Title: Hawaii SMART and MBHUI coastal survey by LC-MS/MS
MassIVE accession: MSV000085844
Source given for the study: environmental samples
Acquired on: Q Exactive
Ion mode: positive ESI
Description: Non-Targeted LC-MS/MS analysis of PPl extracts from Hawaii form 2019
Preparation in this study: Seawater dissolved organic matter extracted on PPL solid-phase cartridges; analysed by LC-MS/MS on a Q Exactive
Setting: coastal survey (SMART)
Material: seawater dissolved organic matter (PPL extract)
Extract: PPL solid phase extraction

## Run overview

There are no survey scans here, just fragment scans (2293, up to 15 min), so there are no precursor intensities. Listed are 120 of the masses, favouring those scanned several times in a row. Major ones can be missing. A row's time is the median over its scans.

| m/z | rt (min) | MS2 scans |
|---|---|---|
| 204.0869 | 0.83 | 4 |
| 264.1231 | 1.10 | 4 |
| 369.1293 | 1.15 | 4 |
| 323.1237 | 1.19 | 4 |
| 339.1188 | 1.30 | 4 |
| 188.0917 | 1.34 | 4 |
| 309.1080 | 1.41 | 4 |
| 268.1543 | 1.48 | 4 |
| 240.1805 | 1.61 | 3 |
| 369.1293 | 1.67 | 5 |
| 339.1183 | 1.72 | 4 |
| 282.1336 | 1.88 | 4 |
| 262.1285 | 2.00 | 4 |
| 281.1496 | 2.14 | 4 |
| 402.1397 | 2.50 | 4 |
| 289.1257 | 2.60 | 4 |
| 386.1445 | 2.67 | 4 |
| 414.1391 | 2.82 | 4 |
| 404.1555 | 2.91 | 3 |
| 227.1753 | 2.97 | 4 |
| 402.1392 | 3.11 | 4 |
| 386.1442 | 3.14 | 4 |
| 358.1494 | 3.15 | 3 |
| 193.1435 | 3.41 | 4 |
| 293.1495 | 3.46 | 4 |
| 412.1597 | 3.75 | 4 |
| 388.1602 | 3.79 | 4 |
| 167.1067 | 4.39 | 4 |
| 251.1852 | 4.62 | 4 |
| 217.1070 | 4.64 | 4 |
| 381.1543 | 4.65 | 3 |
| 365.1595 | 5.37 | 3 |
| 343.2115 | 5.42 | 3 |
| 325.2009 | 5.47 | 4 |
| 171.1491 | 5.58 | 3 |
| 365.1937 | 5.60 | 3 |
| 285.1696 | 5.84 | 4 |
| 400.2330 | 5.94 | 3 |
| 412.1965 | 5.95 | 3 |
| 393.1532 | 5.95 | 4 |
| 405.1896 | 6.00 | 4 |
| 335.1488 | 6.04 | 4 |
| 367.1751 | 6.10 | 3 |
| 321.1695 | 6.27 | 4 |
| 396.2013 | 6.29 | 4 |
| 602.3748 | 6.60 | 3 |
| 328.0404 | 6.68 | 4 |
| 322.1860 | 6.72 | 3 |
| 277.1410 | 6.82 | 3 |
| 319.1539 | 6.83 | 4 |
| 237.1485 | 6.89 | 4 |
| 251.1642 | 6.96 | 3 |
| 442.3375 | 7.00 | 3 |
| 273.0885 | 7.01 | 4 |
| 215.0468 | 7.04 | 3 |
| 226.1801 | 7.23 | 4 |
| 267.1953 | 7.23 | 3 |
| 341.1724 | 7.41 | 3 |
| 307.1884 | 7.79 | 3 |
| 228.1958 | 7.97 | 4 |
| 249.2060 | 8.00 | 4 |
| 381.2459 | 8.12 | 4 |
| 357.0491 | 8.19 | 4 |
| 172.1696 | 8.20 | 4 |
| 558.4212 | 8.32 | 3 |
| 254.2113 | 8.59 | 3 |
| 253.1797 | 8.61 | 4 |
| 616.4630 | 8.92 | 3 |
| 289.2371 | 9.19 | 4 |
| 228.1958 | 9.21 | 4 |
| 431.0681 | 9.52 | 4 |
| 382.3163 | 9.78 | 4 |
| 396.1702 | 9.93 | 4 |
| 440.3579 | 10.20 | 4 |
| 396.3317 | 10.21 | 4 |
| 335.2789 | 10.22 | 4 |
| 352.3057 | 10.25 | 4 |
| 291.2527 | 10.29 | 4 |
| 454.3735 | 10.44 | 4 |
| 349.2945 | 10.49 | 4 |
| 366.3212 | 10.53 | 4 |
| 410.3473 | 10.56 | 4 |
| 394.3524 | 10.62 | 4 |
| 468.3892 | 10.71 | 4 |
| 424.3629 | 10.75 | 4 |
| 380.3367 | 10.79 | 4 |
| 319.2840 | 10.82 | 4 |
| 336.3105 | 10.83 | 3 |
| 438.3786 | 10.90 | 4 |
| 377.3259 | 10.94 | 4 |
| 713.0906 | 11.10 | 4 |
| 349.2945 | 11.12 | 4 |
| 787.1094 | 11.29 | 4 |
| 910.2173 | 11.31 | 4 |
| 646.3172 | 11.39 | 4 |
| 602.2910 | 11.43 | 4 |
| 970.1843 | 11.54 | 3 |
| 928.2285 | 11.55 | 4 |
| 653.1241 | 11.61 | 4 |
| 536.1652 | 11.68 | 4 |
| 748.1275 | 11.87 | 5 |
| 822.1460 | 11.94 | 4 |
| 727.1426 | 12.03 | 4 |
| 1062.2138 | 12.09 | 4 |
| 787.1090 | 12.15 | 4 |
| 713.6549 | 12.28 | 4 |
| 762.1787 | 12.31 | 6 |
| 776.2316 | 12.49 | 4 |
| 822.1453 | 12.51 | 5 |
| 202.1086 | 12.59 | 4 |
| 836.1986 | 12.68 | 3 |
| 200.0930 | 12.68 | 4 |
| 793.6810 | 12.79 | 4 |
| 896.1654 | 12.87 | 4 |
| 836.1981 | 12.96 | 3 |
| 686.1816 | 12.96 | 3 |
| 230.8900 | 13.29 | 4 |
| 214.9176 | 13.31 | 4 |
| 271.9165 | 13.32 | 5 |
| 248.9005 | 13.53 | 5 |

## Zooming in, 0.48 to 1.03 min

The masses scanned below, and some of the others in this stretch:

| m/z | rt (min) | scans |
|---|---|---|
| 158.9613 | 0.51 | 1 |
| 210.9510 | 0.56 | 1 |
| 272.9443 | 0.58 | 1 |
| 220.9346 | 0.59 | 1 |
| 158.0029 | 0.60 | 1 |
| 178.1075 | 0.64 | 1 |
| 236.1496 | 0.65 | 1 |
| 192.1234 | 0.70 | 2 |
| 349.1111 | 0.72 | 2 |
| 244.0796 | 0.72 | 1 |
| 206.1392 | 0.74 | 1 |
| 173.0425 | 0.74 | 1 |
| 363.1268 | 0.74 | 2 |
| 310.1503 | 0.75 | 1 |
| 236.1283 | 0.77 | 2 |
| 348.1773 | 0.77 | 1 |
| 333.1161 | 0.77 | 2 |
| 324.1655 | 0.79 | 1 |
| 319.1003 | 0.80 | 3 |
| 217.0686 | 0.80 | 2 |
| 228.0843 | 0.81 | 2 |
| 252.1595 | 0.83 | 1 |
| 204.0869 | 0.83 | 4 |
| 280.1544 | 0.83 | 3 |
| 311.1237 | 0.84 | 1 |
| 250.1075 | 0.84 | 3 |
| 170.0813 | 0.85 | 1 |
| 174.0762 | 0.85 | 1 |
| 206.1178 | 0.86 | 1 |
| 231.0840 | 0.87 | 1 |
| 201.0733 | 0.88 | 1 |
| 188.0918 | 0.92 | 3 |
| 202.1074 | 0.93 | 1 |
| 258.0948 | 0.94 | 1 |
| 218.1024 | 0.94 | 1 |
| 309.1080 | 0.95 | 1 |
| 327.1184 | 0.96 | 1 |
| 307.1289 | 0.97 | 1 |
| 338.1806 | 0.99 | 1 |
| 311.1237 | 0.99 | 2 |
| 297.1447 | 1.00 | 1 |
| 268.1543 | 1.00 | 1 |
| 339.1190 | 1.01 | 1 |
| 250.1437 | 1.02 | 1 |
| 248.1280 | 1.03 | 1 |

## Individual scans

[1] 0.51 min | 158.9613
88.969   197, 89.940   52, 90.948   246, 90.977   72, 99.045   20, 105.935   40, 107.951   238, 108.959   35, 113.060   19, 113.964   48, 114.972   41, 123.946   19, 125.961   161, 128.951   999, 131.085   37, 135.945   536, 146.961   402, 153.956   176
Likely salt cluster ion. (p = 0.80)

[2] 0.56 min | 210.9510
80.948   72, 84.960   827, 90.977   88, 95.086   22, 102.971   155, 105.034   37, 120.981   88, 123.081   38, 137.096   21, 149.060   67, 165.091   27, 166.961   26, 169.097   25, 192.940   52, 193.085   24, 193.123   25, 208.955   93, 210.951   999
Likely inorganic or metal-containing ion. (p = 0.80)

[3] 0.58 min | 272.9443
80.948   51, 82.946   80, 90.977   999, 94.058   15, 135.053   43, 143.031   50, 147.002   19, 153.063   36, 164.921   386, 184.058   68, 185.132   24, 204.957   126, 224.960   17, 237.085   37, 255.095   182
Likely inorganic or metal-containing ion. (p = 0.80)

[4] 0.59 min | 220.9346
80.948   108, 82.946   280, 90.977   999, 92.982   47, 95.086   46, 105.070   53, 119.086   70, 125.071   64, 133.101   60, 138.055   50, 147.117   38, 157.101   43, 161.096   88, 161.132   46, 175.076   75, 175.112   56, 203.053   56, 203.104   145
Likely inorganic or metal-containing ion. A better scan would help confirm this. (p = 0.78)

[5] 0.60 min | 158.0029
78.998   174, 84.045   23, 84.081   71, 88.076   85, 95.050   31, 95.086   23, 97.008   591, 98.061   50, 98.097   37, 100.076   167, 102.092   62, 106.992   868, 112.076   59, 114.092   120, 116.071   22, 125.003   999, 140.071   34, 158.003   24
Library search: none. Formula: undetermined.

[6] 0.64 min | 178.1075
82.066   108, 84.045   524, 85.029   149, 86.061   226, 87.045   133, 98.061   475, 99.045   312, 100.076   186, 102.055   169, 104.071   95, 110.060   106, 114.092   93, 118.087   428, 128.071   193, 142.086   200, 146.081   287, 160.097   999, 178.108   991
C7H16NO4+; most likely C7H15NO4 as [M+H]+. No structure assigned. (p = 0.90).
Assigned peaks:
- 82.066 C5H8N+
- 84.045 C4H6NO+
- 85.029 C4H5O2+
- 86.061 C4H8NO+ loss of C3H8O3
- 87.045 C4H7O2+ loss of C3H9NO2
- 98.061 C5H8NO+
- 99.045 C5H7O2+
- 100.076 C5H10NO+ loss of C2H6O3
- 102.055 C4H8NO2+ loss of C3H8O2
- 104.071 C4H10NO2+ loss of C3H6O2
- 110.060 C6H8NO+
- 114.092 C6H12NO+ loss of CH2O2 + H2O
- 118.087 C5H12NO2+ loss of C2H4O2
- 128.071 C6H10NO2+
- 142.086 C7H12NO2+ loss of 2 H2O
- 146.081 C6H12NO3+ loss of CH4O
- 160.097 C7H14NO3+ loss of H2O
- 178.108 C7H16NO4+ (precursor)

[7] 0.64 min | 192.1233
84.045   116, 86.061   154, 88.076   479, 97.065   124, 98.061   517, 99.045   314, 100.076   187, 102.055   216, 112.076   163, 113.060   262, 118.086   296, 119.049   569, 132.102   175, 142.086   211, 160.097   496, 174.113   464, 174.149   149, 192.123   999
C8H18NO4+; most likely C8H17NO4 as [M+H]+. No structure assigned. (p = 0.88). Class: Organooxygen compounds.
Assigned peaks:
- 84.045 C4H6NO+
- 86.061 C4H8NO+
- 88.076 C4H10NO+
- 97.065 C6H9O+
- 98.061 C5H8NO+
- 99.045 C5H7O2+
- 100.076 C5H10NO+ loss of C3H8O3
- 102.055 C4H8NO2+ loss of C4H10O2
- 112.076 C6H10NO+
- 113.060 C6H9O2+
- 118.086 C5H12NO2+ loss of C3H6O2
- 132.102 C6H14NO2+ loss of C2H4O2
- 142.086 C7H12NO2+
- 160.097 C7H14NO3+ loss of CH4O
- 174.113 C8H16NO3+ loss of H2O
- 192.123 C8H18NO4+ (precursor)

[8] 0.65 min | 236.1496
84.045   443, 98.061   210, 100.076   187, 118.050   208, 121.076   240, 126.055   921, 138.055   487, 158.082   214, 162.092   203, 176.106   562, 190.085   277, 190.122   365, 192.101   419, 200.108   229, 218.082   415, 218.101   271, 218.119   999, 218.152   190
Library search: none. Formula: undetermined. Low-mass fragments fit 121.076 C7H9N2+, 118.050 C4H8NO3+, 100.076 C5H10NO+.

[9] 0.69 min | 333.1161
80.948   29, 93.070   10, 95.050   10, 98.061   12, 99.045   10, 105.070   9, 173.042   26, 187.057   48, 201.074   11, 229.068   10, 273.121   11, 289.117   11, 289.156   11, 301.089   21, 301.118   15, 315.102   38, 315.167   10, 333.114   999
Probably not a sample metabolite as such: calcium adduct ion, CaC12H25N2O4S+. (p = 0.61)

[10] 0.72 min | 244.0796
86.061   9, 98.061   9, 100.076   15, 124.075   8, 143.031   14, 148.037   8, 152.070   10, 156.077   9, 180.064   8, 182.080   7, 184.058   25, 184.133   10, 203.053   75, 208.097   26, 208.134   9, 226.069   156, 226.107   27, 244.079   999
Composition C8H15NNaO6+; not identified further. (p = 0.94).
Assigned peaks:
- 86.061 C4H8NO+
- 98.061 C5H8NO+
- 100.076 C5H10NO+
- 124.075 C7H10NO+
- 152.070 C8H10NO2+
- 180.064 C7H11NNaO3+ loss of CH2O2 + H2O
- 184.058 C6H11NNaO4+ loss of C2H4O2
- 203.053 C6H12NaO6+ loss of C2H3N
- 226.069 C8H13NNaO5+ loss of H2O
- 244.079 C8H15NNaO6+ (precursor)

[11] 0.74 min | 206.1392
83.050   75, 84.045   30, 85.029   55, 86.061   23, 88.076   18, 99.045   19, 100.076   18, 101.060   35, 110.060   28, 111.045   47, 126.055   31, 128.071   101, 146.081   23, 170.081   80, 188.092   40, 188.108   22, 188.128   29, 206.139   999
Composition C9H20NO4+; not identified further. (p = 1.00).
Assigned peaks:
- 83.050 C5H7O+
- 84.045 C4H6NO+
- 85.029 C4H5O2+
- 86.061 C4H8NO+
- 88.076 C4H10NO+
- 99.045 C5H7O2+
- 100.076 C5H10NO+
- 101.060 C5H9O2+
- 110.060 C6H8NO+
- 111.045 C6H7O2+
- 126.055 C6H8NO2+
- 128.071 C6H10NO2+
- 146.081 C6H12NO3+ loss of C3H8O
- 188.128 C9H18NO3+ loss of H2O
- 206.139 C9H20NO4+ (precursor)

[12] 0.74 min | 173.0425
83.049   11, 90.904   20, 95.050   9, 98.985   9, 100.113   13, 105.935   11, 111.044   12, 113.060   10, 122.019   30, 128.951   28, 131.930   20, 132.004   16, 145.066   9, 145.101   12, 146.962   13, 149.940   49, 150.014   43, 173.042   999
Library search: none. Formula: undetermined.

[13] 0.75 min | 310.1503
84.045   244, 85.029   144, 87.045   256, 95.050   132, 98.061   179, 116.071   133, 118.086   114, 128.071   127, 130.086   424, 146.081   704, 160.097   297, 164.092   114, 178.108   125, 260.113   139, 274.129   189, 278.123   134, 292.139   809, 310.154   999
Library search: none. Formula candidates: C12H24NO8+, score 0.87. If C12H24NO8+: fragments: 292.139 C12H22NO7+, 278.123 C11H20NO7+, 274.129 C12H20NO6+, 260.113 C11H18NO6+, 178.108 C7H16NO4+, 164.092 C6H14NO4+, 160.097 C7H14NO3+, 146.081 C6H12NO3+, 130.086 C6H12NO2+, 128.071 C6H10NO2+, 118.086 C5H12NO2+, 116.071 C5H10NO2+, 98.061 C5H8NO+, 95.050 C6H7O+, 87.045 C4H7O2+, 85.029 C4H5O2+, 84.045 C4H6NO+. Precursor loses C5H8O4 to 178.108, C6H10O4 to 164.092, C6H12O6 to 130.086.

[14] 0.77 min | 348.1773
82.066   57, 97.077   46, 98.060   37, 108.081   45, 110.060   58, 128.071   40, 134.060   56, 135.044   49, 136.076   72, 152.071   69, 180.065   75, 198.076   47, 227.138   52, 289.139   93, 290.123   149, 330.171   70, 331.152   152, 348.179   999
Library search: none. Formula: undetermined. Precursor loses NH3 to 331.152. Low-mass fragments fit 152.071 C8H10NO2+, 136.076 C8H10NO+, 128.071 C6H10NO2+, 110.060 C6H8NO+, 108.081 C7H10N+, 98.060 C5H8NO+, 97.077 C5H9N2+, 82.066 C5H8N+.

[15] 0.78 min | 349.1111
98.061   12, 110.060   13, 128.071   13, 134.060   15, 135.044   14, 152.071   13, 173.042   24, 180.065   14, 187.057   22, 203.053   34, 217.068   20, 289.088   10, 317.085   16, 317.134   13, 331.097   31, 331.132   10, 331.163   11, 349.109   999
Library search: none. Formula: undetermined. Precursor loses CH4O to 317.085, C6H10O4 to 203.053. Low-mass fragments fit 152.071 C8H10NO2+, 128.071 C6H10NO2+, 110.060 C6H8NO+, 98.061 C5H8NO+.

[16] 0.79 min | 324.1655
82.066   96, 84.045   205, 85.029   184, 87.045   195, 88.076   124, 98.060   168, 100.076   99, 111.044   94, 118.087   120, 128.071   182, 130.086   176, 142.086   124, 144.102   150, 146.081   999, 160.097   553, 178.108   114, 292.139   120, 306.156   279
Composition C13H26NO8+; not identified further. (p = 0.98).
Assigned peaks:
- 82.066 C5H8N+
- 84.045 C4H6NO+
- 85.029 C4H5O2+
- 87.045 C4H7O2+
- 88.076 C4H10NO+
- 98.060 C5H8NO+
- 100.076 C5H10NO+
- 111.044 C6H7O2+
- 118.087 C5H12NO2+
- 128.071 C6H10NO2+
- 130.086 C6H12NO2+
- 142.086 C7H12NO2+
- 144.102 C7H14NO2+
- 146.081 C6H12NO3+
- 160.097 C7H14NO3+
- 178.108 C7H16NO4+
- 292.139 C12H22NO7+ loss of CH4O
- 306.156 C13H24NO7+ loss of H2O

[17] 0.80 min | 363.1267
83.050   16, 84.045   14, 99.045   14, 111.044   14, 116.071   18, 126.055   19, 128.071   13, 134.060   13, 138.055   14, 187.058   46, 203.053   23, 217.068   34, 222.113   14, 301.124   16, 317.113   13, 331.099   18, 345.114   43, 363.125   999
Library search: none. Formula: undetermined. Precursor loses C6H10O4 to 217.068. Low-mass fragments fit 138.055 C7H8NO2+, 128.071 C6H10NO2+, 126.055 C6H8NO2+, 116.071 C5H10NO2+, 111.044 C6H7O2+, 99.045 C5H7O2+, 84.045 C4H6NO+, 83.050 C5H7O+.

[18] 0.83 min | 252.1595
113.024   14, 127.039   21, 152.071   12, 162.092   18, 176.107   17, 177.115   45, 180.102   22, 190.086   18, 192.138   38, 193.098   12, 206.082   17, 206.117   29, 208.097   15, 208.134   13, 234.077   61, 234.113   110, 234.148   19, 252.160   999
Best ion formula, uncertain: C14H22NO3+. A better scan would help confirm this. (p = 0.76).
Assigned peaks:
- 113.024 C5H5O3+
- 127.039 C6H7O3+
- 152.071 C8H10NO2+
- 162.092 C10H12NO+ loss of C4H10O2
- 176.107 C11H14NO+ loss of C3H8O2
- 180.102 C10H14NO2+ loss of C4H8O
- 190.086 C11H12NO2+
- 192.138 C12H18NO+ loss of C2H4O2
- 208.097 C11H14NO3+ loss of C3H8
- 208.134 C12H18NO2+ loss of C2H4O
- 252.160 C14H22NO3+ (precursor)

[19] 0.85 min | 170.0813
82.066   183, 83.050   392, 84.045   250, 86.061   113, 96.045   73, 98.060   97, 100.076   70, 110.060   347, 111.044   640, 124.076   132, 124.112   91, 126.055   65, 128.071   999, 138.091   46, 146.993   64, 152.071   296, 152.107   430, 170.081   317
Composition C8H12NO3+; not identified further. (p = 1.00).
Assigned peaks:
- 82.066 C5H8N+ loss of C3H4O3
- 83.050 C5H7O+ loss of C3H5NO2
- 84.045 C4H6NO+ loss of C4H6O2
- 86.061 C4H8NO+ loss of C4H4O2
- 96.045 C5H6NO+ loss of C3H6O2
- 98.060 C5H8NO+ loss of C3H4O2
- 100.076 C5H10NO+ loss of C3H2O2
- 110.060 C6H8NO+ loss of C2H4O2
- 111.044 C6H7O2+ loss of C2H5NO
- 124.076 C7H10NO+ loss of CH2O2
- 126.055 C6H8NO2+ loss of C2H4O
- 128.071 C6H10NO2+ loss of C2H2O
- 152.071 C8H10NO2+ loss of H2O
- 170.081 C8H12NO3+ (precursor)

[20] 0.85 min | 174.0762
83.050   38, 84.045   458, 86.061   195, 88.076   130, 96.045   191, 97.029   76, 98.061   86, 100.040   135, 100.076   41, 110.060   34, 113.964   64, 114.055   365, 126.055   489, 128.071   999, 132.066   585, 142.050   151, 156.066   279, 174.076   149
C7H12NO4+; most likely C7H11NO4 as [M+H]+. No structure assigned. (p = 0.96).
Assigned peaks:
- 84.045 C4H6NO+ loss of C3H6O3
- 86.061 C4H8NO+ loss of C3H4O3
- 88.076 C4H10NO+ loss of C3H2O3
- 96.045 C5H6NO+ loss of C2H6O3
- 97.029 C5H5O2+ loss of C2H7NO2
- 98.061 C5H8NO+ loss of C2H4O3
- 100.040 C4H6NO2+ loss of C3H6O2
- 100.076 C5H10NO+ loss of C2H2O3
- 114.055 C5H8NO2+ loss of C2H4O2
- 126.055 C6H8NO2+ loss of CH4O2
- 128.071 C6H10NO2+ loss of CH2O2
- 132.066 C5H10NO3+ loss of C2H2O
- 142.050 C6H8NO3+ loss of CH4O
- 156.066 C7H10NO3+ loss of H2O
- 174.076 C7H12NO4+ (precursor)

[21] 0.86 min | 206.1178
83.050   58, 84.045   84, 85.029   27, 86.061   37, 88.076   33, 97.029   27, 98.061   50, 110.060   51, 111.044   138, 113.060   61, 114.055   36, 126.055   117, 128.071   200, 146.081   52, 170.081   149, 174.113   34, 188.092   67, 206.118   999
Composition C12H16NO2+; not identified further. (p = 0.97).
Assigned peaks:
- 83.050 C5H7O+
- 84.045 C4H6NO+
- 85.029 C4H5O2+
- 86.061 C4H8NO+
- 88.076 C4H10NO+
- 97.029 C5H5O2+
- 98.061 C5H8NO+
- 110.060 C6H8NO+ loss of C6H8O
- 111.044 C6H7O2+ loss of C6H9N
- 113.060 C6H9O2+ loss of C6H7N
- 114.055 C5H8NO2+ loss of C7H8
- 126.055 C6H8NO2+ loss of C6H8
- 128.071 C6H10NO2+ loss of C6H6
- 206.118 C12H16NO2+ (precursor)

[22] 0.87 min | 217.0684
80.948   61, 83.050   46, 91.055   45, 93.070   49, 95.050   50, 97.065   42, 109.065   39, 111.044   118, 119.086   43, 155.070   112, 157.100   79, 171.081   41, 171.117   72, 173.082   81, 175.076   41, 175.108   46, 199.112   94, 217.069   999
Best ion formula, uncertain: C7H14NaO6+. A better scan would help confirm this.

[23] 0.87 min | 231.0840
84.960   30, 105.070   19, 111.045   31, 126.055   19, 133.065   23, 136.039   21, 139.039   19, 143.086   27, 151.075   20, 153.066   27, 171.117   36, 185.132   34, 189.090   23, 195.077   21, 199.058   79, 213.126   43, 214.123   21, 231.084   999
Best ion formula, uncertain: C8H16NaO6+. A better scan would help confirm this.

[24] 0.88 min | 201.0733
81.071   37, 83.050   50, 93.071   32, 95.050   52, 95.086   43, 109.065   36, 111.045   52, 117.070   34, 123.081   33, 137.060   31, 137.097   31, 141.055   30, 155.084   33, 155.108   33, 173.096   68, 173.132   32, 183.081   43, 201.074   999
Best ion formula, uncertain: C7H14NaO5+. Another ion of the same compound would help confirm this.

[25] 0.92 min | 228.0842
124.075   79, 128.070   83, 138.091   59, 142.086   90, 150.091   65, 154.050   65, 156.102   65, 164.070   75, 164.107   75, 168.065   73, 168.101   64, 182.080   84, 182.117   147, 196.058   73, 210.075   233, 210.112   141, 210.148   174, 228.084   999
C8H15NNaO5+; most likely C8H15NO5 as [M+Na]+. No structure assigned. (p = 0.90).
Assigned peaks:
- 124.075 C7H10NO+
- 128.070 C6H10NO2+
- 142.086 C7H12NO2+ loss of CH3NaO3
- 154.050 C7H8NO3+
- 196.058 C7H11NNaO4+ loss of CH4O
- 210.075 C8H13NNaO4+ loss of H2O
- 228.084 C8H15NNaO5+ (precursor)

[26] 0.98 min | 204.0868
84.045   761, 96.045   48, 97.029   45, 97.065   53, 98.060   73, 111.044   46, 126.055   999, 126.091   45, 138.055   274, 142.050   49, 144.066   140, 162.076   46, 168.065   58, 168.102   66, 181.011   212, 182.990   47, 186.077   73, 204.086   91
Composition C8H14NO5+; not identified further. (p = 1.00).
Assigned peaks:
- 84.045 C4H6NO+
- 96.045 C5H6NO+
- 97.029 C5H5O2+
- 97.065 C6H9O+
- 98.060 C5H8NO+
- 111.044 C6H7O2+ loss of C2H7NO3
- 126.055 C6H8NO2+ loss of C2H6O3
- 126.091 C7H12NO+ loss of CH2O4
- 138.055 C7H8NO2+
- 142.050 C6H8NO3+ loss of C2H6O2
- 144.066 C6H10NO3+ loss of C2H4O2
- 162.076 C6H12NO4+ loss of C2H2O
- 168.065 C8H10NO3+ loss of 2 H2O
- 186.077 C8H12NO4+ loss of H2O
- 204.086 C8H14NO5+ (precursor)

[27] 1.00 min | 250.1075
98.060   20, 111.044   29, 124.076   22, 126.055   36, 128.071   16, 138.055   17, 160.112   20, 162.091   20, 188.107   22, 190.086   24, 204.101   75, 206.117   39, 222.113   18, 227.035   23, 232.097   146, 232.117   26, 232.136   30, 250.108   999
Composition C13H16NO4+; not identified further. (p = 0.99).
Assigned peaks:
- 98.060 C5H8NO+
- 111.044 C6H7O2+
- 124.076 C7H10NO+
- 126.055 C6H8NO2+
- 128.071 C6H10NO2+
- 138.055 C7H8NO2+
- 160.112 C11H14N+ loss of C2H2O4
- 162.091 C10H12NO+ loss of C3H4O3
- 188.107 C12H14NO+ loss of CH2O3
- 206.117 C12H16NO2+ loss of CO2
- 222.113 C12H16NO3+ loss of CO
- 232.097 C13H14NO3+ loss of H2O
- 250.108 C13H16NO4+ (precursor)

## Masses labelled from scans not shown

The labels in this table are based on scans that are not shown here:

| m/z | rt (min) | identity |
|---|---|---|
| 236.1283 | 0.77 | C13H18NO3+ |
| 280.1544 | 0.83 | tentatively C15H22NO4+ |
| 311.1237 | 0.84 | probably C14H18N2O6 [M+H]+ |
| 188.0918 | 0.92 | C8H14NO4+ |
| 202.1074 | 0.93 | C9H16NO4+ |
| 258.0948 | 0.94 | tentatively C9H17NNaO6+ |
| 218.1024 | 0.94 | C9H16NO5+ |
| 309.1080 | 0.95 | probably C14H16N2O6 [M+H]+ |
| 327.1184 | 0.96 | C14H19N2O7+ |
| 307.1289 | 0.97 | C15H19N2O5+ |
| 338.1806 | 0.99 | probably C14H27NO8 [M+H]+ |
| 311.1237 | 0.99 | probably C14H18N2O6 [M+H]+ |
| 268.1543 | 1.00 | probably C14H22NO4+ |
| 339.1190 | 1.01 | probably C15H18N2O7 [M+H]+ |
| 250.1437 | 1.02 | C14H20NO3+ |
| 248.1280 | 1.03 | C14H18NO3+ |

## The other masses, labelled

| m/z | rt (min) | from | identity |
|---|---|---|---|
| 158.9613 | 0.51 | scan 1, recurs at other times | probably a salt cluster ion (perhaps background, or a peak's tail) |
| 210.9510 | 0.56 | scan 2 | probably an inorganic or metal-containing ion |
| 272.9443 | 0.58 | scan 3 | probably an inorganic or metal-containing ion |
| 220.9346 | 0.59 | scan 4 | probably an inorganic or metal-containing ion |
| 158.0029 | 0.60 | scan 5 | unknown |
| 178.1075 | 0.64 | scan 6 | probably C7H15NO4 [M+H]+ |
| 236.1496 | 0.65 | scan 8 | unknown |
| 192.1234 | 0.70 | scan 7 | probably C8H17NO4 [M+H]+ |
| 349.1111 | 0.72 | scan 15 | unknown |
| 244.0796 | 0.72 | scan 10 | C8H15NNaO6+ |
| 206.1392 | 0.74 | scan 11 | C9H20NO4+ |
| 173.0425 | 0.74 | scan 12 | unknown |
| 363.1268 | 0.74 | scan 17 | unknown |
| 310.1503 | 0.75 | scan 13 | unknown |
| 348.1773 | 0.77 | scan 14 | unknown |
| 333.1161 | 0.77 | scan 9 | probably a calcium adduct ion |
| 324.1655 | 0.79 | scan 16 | C13H26NO8+ |
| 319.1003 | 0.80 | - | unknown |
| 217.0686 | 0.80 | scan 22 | tentatively C7H14NaO6+ |
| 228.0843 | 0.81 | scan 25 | probably C8H15NO5 [M+Na]+ |
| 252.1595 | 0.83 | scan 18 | tentatively C14H22NO3+ |
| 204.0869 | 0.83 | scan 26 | C8H14NO5+ |
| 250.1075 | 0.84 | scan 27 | C13H16NO4+ |
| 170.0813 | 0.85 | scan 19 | C8H12NO3+ |
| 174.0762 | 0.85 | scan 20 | probably C7H11NO4 [M+H]+ |
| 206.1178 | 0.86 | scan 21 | C12H16NO2+ |
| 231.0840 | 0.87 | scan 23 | tentatively C8H16NaO6+ |
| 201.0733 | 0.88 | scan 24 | tentatively C7H14NaO5+ |
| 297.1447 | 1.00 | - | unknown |